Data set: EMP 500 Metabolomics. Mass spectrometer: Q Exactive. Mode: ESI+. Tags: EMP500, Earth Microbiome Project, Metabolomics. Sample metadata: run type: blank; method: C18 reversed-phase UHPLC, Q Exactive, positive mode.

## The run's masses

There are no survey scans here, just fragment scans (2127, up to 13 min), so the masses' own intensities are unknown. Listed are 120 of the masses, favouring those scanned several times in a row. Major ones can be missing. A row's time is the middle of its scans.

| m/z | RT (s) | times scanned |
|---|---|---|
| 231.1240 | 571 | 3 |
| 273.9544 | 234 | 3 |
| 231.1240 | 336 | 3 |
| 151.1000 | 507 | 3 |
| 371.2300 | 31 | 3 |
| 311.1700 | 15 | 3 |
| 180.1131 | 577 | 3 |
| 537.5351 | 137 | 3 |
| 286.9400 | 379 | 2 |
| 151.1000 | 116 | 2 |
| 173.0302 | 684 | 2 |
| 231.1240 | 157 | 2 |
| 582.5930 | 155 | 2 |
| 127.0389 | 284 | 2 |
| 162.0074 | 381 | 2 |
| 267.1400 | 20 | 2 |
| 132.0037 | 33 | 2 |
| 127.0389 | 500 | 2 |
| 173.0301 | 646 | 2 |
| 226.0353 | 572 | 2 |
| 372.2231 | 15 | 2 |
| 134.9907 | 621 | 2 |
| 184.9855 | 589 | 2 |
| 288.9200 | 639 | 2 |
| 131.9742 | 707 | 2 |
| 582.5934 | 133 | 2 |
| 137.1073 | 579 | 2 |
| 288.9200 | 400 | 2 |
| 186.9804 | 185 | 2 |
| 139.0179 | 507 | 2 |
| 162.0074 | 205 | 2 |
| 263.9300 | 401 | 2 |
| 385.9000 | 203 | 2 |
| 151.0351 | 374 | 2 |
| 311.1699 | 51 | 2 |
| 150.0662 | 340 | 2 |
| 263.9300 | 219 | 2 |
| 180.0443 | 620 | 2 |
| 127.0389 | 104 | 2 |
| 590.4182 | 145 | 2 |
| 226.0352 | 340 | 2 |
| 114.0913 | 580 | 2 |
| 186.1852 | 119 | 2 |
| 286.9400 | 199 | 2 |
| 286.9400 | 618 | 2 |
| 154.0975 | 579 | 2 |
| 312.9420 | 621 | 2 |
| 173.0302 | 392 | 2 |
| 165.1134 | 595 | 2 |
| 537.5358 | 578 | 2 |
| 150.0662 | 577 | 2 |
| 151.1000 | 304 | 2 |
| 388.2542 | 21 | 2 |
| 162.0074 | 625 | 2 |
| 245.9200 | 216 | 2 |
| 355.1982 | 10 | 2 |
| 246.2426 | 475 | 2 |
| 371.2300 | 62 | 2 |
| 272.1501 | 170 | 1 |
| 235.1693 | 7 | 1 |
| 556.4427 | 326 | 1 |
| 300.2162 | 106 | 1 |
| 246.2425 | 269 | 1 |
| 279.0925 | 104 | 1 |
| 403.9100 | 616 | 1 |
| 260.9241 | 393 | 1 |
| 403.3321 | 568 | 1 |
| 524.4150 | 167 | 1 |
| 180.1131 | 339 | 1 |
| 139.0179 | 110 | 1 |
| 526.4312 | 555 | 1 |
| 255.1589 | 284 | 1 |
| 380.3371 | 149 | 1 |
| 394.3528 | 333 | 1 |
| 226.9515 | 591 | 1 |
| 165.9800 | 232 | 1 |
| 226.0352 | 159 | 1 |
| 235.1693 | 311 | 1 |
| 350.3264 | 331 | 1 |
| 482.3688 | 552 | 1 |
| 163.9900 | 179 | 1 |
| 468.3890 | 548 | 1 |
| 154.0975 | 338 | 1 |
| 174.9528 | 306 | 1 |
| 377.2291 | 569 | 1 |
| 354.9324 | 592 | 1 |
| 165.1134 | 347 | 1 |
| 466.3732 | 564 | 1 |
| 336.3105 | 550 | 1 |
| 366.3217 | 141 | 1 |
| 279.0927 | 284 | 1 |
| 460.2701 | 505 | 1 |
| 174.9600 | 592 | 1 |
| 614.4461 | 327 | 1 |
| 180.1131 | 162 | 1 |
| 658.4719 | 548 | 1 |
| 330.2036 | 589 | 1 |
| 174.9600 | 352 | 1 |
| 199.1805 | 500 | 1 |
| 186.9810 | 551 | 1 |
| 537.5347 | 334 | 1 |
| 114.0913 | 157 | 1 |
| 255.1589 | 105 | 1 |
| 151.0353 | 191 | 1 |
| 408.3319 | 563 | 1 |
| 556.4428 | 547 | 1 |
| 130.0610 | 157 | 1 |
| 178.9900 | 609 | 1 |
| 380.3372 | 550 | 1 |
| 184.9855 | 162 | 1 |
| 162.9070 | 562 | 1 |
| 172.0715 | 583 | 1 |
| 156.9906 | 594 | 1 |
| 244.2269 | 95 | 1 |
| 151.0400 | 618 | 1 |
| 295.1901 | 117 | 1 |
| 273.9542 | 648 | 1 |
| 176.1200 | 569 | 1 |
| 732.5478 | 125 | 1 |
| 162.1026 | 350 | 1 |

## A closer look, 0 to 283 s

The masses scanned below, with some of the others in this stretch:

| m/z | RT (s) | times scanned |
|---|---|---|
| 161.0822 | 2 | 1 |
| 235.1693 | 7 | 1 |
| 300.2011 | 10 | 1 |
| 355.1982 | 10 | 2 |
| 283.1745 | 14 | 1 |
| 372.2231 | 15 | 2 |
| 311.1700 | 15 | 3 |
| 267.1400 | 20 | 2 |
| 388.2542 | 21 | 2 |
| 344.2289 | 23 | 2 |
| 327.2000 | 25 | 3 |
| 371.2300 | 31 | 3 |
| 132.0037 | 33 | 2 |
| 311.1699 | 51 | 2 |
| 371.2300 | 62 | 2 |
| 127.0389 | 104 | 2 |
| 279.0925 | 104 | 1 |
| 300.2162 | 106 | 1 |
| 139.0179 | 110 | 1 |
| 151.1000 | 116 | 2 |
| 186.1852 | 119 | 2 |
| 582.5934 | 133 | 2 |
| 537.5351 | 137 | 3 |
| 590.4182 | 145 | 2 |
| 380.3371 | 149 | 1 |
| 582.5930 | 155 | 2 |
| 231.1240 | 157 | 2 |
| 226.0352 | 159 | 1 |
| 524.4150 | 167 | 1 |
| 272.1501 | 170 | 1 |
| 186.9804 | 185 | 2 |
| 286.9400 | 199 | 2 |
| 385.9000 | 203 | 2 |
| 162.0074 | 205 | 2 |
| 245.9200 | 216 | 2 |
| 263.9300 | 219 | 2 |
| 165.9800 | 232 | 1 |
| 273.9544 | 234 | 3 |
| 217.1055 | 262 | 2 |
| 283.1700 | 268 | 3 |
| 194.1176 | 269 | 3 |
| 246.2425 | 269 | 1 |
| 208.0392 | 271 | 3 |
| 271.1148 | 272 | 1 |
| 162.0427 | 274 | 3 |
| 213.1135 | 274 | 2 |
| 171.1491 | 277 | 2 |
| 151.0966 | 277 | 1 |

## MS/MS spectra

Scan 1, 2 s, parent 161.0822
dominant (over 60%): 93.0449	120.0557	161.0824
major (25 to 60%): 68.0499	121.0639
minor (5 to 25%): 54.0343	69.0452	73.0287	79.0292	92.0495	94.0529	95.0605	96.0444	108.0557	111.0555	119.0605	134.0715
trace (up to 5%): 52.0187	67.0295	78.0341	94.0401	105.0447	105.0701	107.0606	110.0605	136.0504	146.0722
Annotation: Ion formula C8H9N4+; adduct and structure open. Confidence 1.00.
Assigned peaks: m/z 161.0824 precursor; m/z 134.0715 C7H8N3+; m/z 121.0639 C6H7N3+•; m/z 120.0557 C6H6N3+; m/z 119.0605 C7H7N2+; m/z 108.0557 C5H6N3+; m/z 95.0605 C5H7N2+; m/z 94.0401 C4H4N3+; m/z 93.0449 C5H5N2+; m/z 92.0495 C6H6N+; m/z 79.0292 C4H3N2+; m/z 69.0452 C3H5N2+; m/z 68.0499 C4H6N+; m/z 67.0295 C3H3N2+; m/z 54.0343 C3H4N+

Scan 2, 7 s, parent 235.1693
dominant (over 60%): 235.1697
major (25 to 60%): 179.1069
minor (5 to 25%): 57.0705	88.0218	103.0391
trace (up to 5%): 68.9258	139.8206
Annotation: Likely formula C15H22O2 ([M+H]+, ion C15H23O2+). Confidence 0.95.
Ranked candidates for C15H22O2 [M+H]+: 3,5-Ditert-butyl-4-hydroxybenzaldehyde, CC(C)(C)c1cc(C=O)cc(C(C)(C)C)c1O 0.47; 3,5-Di-tert-butylsalicylaldehyde, CC(C)(C)c1cc(C=O)c(O)c(C(C)(C)C)c1 0.11; other 0.42
Assigned peaks: m/z 235.1697 precursor; m/z 179.1069 C11H15O2+; m/z 57.0705 C4H9+

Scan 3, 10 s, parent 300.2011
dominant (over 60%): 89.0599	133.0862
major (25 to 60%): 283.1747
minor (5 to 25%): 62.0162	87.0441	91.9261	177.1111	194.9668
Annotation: [M+NH4]+ of C12H26O7: Hexaethylene glycol, OCCOCCOCCOCCOCCOCCO. Confidence 0.93.
Ranked candidates for C12H26O7 [M+NH4]+: Hexaethylene glycol, OCCOCCOCCOCCOCCOCCO 0.93; other 0.07
Assigned peaks: m/z 283.1747 C12H27O7+; m/z 133.0862 C6H13O3+ from *CCOCCOCCO; m/z 89.0599 C4H9O2+ from *CCOCCO; m/z 87.0441 C4H7O2+

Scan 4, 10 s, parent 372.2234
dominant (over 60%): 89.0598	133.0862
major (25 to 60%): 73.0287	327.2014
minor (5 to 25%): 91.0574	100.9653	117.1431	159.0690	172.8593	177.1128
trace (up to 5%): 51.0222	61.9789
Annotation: Likely formula C15H30O9 ([M+NH4]+, ion C15H34NO9+). Confidence 0.97.
Ranked candidates for C15H30O9 [M+NH4]+: O=COCCOCCOCCOCCOCCOCCOCCO (in silico) 0.22; O=C(O)CCOCCOCCOCCOCCOCCOCCO 0.05; other 0.73
Assigned peaks: m/z 327.2014 C14H31O8+; m/z 177.1128 C8H17O4+; m/z 133.0862 C6H13O3+; m/z 89.0598 C4H9O2+; m/z 73.0287 C3H5O2+

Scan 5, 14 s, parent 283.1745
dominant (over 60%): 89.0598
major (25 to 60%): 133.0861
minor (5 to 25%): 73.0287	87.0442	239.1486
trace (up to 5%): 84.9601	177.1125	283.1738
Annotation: Putatively Hexaethylene glycol (C12H26O7, [M+H]+): OCCOCCOCCOCCOCCOCCO.
Assigned peaks: m/z 283.1738 precursor; m/z 239.1486 C10H23O6+; m/z 177.1125 C8H17O4+ from *CCOCCOCCOCCO; m/z 133.0861 C6H13O3+ from *CCOCCOCCO; m/z 89.0598 C4H9O2+ from *CCOCCO; m/z 87.0442 C4H7O2+

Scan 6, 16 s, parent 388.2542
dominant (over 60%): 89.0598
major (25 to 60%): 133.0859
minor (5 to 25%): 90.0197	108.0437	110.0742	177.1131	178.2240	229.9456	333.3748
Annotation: Octaethylene glycol, OCCOCCOCCOCCOCCOCCOCCOCCO or a close isomer (C16H34O9, [M+NH4]+). Confidence 0.91.
Ranked candidates for C16H34O9 [M+NH4]+: Octaethylene glycol, OCCOCCOCCOCCOCCOCCOCCOCCO 0.45; other 0.55
Assigned peaks: m/z 177.1131 C8H17O4+; m/z 133.0859 C6H13O3+; m/z 89.0598 C4H9O2+

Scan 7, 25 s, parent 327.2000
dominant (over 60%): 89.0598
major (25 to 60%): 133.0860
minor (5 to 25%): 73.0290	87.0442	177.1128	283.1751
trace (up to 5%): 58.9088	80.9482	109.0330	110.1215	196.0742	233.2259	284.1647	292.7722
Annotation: [M+H]+ of C14H30O8: heptaethylene glycol, OCCOCCOCCOCCOCCOCCOCCO. Confidence 0.99.
Ranked candidates for C14H30O8 [M+H]+: heptaethylene glycol, OCCOCCOCCOCCOCCOCCOCCO 0.99; other 0.01
Assigned peaks: m/z 283.1751 C12H27O7+; m/z 177.1128 C8H17O4+ from *CCOCCOCCOCCO; m/z 133.0860 C6H13O3+ from *CCOCCOCCO; m/z 89.0598 C4H9O2+ from *CCOCCO; m/z 87.0442 C4H7O2+; m/z 73.0290 C3H5O2+

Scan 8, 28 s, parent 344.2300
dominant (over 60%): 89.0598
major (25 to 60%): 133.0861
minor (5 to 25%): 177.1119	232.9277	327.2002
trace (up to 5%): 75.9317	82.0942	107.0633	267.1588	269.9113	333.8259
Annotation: [M+NH4]+ of C14H30O8: heptaethylene glycol, OCCOCCOCCOCCOCCOCCOCCO. Confidence 0.94.
Ranked candidates for C14H30O8 [M+NH4]+: heptaethylene glycol, OCCOCCOCCOCCOCCOCCOCCO 0.94; other 0.06
Assigned peaks: m/z 327.2002 C14H31O8+; m/z 177.1119 C8H17O4+ from *CCOCCOCCOCCO; m/z 133.0861 C6H13O3+ from *CCOCCOCCO; m/z 89.0598 C4H9O2+ from *CCOCCO

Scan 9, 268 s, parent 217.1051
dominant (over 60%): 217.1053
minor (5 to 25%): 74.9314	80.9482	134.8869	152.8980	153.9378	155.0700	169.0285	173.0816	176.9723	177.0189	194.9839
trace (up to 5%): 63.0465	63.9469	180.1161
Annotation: Reads as inorganic or metal-containing ion. A better scan would help confirm this. Confidence 0.78.

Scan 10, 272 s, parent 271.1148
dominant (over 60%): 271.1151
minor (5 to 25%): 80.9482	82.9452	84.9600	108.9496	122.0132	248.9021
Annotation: Ion formula C11H20NaO6+; adduct and structure open. Another ion of the same compound would help confirm this.

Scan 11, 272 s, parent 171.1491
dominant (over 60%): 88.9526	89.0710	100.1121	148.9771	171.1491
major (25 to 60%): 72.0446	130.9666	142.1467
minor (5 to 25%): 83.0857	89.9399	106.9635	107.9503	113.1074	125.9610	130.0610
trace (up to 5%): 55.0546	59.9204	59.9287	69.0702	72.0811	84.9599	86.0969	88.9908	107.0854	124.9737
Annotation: Likely formula C9H18N2O ([M+H]+, ion C9H19N2O+). Confidence 0.90.
Ranked candidates for C9H18N2O [M+H]+: 3-Cyclohexyl-1,1-dimethylurea, CN(C)C(=O)NC1CCCCC1 0.16; 1-Cyclohexyl-3-ethylurea, CCNC(=O)NC1CCCCC1 0.04; other 0.80
Assigned peaks: m/z 171.1491 precursor; m/z 113.1074 C6H13N2+; m/z 107.0854 C8H11+; m/z 100.1121 C6H14N+; m/z 89.0710 C3H9N2O+; m/z 83.0857 C6H11+; m/z 72.0811 C4H10N+; m/z 72.0446 C3H6NO+; m/z 69.0702 C5H9+; m/z 55.0546 C4H7+

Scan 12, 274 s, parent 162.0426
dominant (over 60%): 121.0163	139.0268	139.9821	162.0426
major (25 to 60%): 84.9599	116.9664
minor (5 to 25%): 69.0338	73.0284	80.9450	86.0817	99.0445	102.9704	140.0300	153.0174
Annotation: Mass differences fit C3H9N to 102.9704. Low-mass fragments fit 69.0338 C4H5O+. Formula: undetermined. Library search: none.

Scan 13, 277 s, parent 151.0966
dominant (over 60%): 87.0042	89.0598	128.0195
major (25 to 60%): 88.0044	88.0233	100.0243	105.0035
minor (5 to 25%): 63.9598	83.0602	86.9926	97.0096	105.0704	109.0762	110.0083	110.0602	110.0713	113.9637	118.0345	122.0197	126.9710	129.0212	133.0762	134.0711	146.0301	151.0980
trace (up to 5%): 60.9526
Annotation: Tentatively Triethylene glycol, OCCOCCOCCO or a related isomer (C6H14O4, [M+H]+). Some main peaks are unassigned, so the spectrum may be mixed.

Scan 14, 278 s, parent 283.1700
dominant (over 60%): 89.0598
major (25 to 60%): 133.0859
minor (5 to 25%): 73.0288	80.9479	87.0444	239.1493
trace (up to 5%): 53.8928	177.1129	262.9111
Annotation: Low-mass fragments fit 89.0598 C4H9O2+, 87.0444 C4H7O2+, 73.0288 C3H5O2+. Formula: undetermined. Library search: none.

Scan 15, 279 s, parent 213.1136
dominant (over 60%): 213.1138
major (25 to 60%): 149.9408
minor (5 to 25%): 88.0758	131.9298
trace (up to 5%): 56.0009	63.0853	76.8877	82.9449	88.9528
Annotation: Reads as inorganic or metal-containing ion. Confidence 0.80.

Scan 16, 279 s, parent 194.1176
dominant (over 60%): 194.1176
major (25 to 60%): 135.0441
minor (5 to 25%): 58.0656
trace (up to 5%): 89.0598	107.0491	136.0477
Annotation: Tentatively (4-carboxyphenyl)methyl-trimethylazanium, C[N+](C)(C)Cc1ccc(C(=O)O)cc1 (C11H16NO2, [M]+). Confidence 0.58.
Ranked candidates for C11H16NO2 [M]+: (4-carboxyphenyl)methyl-trimethylazanium, C[N+](C)(C)Cc1ccc(C(=O)O)cc1 0.58; (3-carboxyphenyl)methyl-trimethylazanium, C[N+](C)(C)Cc1cccc(C(=O)O)c1 0.06; other 0.36
Assigned peaks: m/z 194.1176 precursor; m/z 135.0441 C8H7O2+; m/z 58.0656 C3H8N+

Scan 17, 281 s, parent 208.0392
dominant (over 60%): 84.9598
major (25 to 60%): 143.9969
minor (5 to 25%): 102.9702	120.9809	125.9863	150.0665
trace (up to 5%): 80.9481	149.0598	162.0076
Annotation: Reads as calcium adduct ion (CaC7H10N3O2+). Confidence 0.80.

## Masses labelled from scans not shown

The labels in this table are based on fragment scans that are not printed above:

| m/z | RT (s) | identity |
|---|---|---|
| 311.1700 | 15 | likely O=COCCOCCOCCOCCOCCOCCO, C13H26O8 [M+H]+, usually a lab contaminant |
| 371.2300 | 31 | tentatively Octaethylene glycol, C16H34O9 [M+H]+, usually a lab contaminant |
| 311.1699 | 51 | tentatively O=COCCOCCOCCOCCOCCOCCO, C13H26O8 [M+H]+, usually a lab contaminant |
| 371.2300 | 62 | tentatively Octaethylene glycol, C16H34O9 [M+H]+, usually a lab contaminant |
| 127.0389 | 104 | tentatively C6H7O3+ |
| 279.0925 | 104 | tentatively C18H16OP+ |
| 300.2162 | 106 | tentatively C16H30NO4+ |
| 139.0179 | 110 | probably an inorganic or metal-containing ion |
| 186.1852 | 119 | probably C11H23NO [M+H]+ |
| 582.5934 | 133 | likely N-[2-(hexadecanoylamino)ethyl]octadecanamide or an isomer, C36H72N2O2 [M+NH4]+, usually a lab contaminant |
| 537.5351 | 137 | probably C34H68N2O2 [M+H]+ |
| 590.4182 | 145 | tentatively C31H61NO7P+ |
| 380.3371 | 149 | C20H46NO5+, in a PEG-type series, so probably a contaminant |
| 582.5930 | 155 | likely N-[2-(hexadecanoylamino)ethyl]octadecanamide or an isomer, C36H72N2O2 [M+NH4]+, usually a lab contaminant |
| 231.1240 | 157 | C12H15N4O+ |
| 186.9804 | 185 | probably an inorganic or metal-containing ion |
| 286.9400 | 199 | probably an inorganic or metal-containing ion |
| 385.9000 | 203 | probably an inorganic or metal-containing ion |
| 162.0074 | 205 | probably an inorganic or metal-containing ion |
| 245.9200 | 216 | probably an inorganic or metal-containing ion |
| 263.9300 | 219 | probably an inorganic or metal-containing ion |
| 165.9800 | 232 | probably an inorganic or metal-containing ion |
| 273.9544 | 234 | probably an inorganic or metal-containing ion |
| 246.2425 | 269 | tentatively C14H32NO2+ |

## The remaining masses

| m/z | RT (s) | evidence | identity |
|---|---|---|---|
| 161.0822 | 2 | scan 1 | C8H9N4+ |
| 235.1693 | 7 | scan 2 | probably C15H22O2 [M+H]+ |
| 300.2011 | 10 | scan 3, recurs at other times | Hexaethylene glycol, C12H26O7 [M+NH4]+, usually a lab contaminant (perhaps background, or a peak's tail) |
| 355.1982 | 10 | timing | probably [M+H]+ of the molecule that gives 372.2231 (C15H30O9) |
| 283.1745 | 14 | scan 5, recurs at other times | putatively Hexaethylene glycol, C12H26O7 [M+H]+, usually a lab contaminant (perhaps background, or a peak's tail) |
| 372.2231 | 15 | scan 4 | probably C15H30O9 [M+NH4]+ |
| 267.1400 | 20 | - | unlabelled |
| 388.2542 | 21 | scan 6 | Octaethylene glycol or an isomer, C16H34O9 [M+NH4]+, usually a lab contaminant |
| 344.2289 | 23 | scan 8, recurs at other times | heptaethylene glycol, C14H30O8 [M+NH4]+, usually a lab contaminant (perhaps background, or a peak's tail) |
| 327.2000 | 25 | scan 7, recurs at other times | heptaethylene glycol, C14H30O8 [M+H]+, usually a lab contaminant (perhaps background, or a peak's tail) |
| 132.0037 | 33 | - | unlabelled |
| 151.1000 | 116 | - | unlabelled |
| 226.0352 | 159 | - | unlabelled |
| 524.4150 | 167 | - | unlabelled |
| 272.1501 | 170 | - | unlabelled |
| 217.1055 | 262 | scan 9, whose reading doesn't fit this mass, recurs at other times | unlabelled (perhaps background, or a peak's tail) |
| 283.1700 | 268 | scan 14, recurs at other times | unlabelled (perhaps background, or a peak's tail) |
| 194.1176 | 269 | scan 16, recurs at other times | tentatively (4-carboxyphenyl)methyl-trimethylazanium, C11H16NO2 [M]+, usually a lab contaminant (perhaps background, or a peak's tail) |
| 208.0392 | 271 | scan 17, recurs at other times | probably a calcium adduct ion (perhaps background, or a peak's tail) |
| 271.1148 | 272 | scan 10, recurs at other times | probably C11H20NaO6+ (perhaps background, or a peak's tail) |
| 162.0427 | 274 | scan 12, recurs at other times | unlabelled (perhaps background, or a peak's tail) |
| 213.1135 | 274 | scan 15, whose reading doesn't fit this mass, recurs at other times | unlabelled (perhaps background, or a peak's tail) |
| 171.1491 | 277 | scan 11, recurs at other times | probably C9H18N2O [M+H]+ (perhaps background, or a peak's tail) |
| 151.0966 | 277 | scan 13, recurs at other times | tentatively Triethylene glycol or an isomer, C6H14O4 [M+H]+ (the spectrum may be mixed), usually a lab contaminant (perhaps background, or a peak's tail) |

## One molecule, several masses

- At 15 s, 2 masses probably come from one molecule, C15H30O9: 372.2231 [M+NH4]+ and 355.1982 [M+H]+.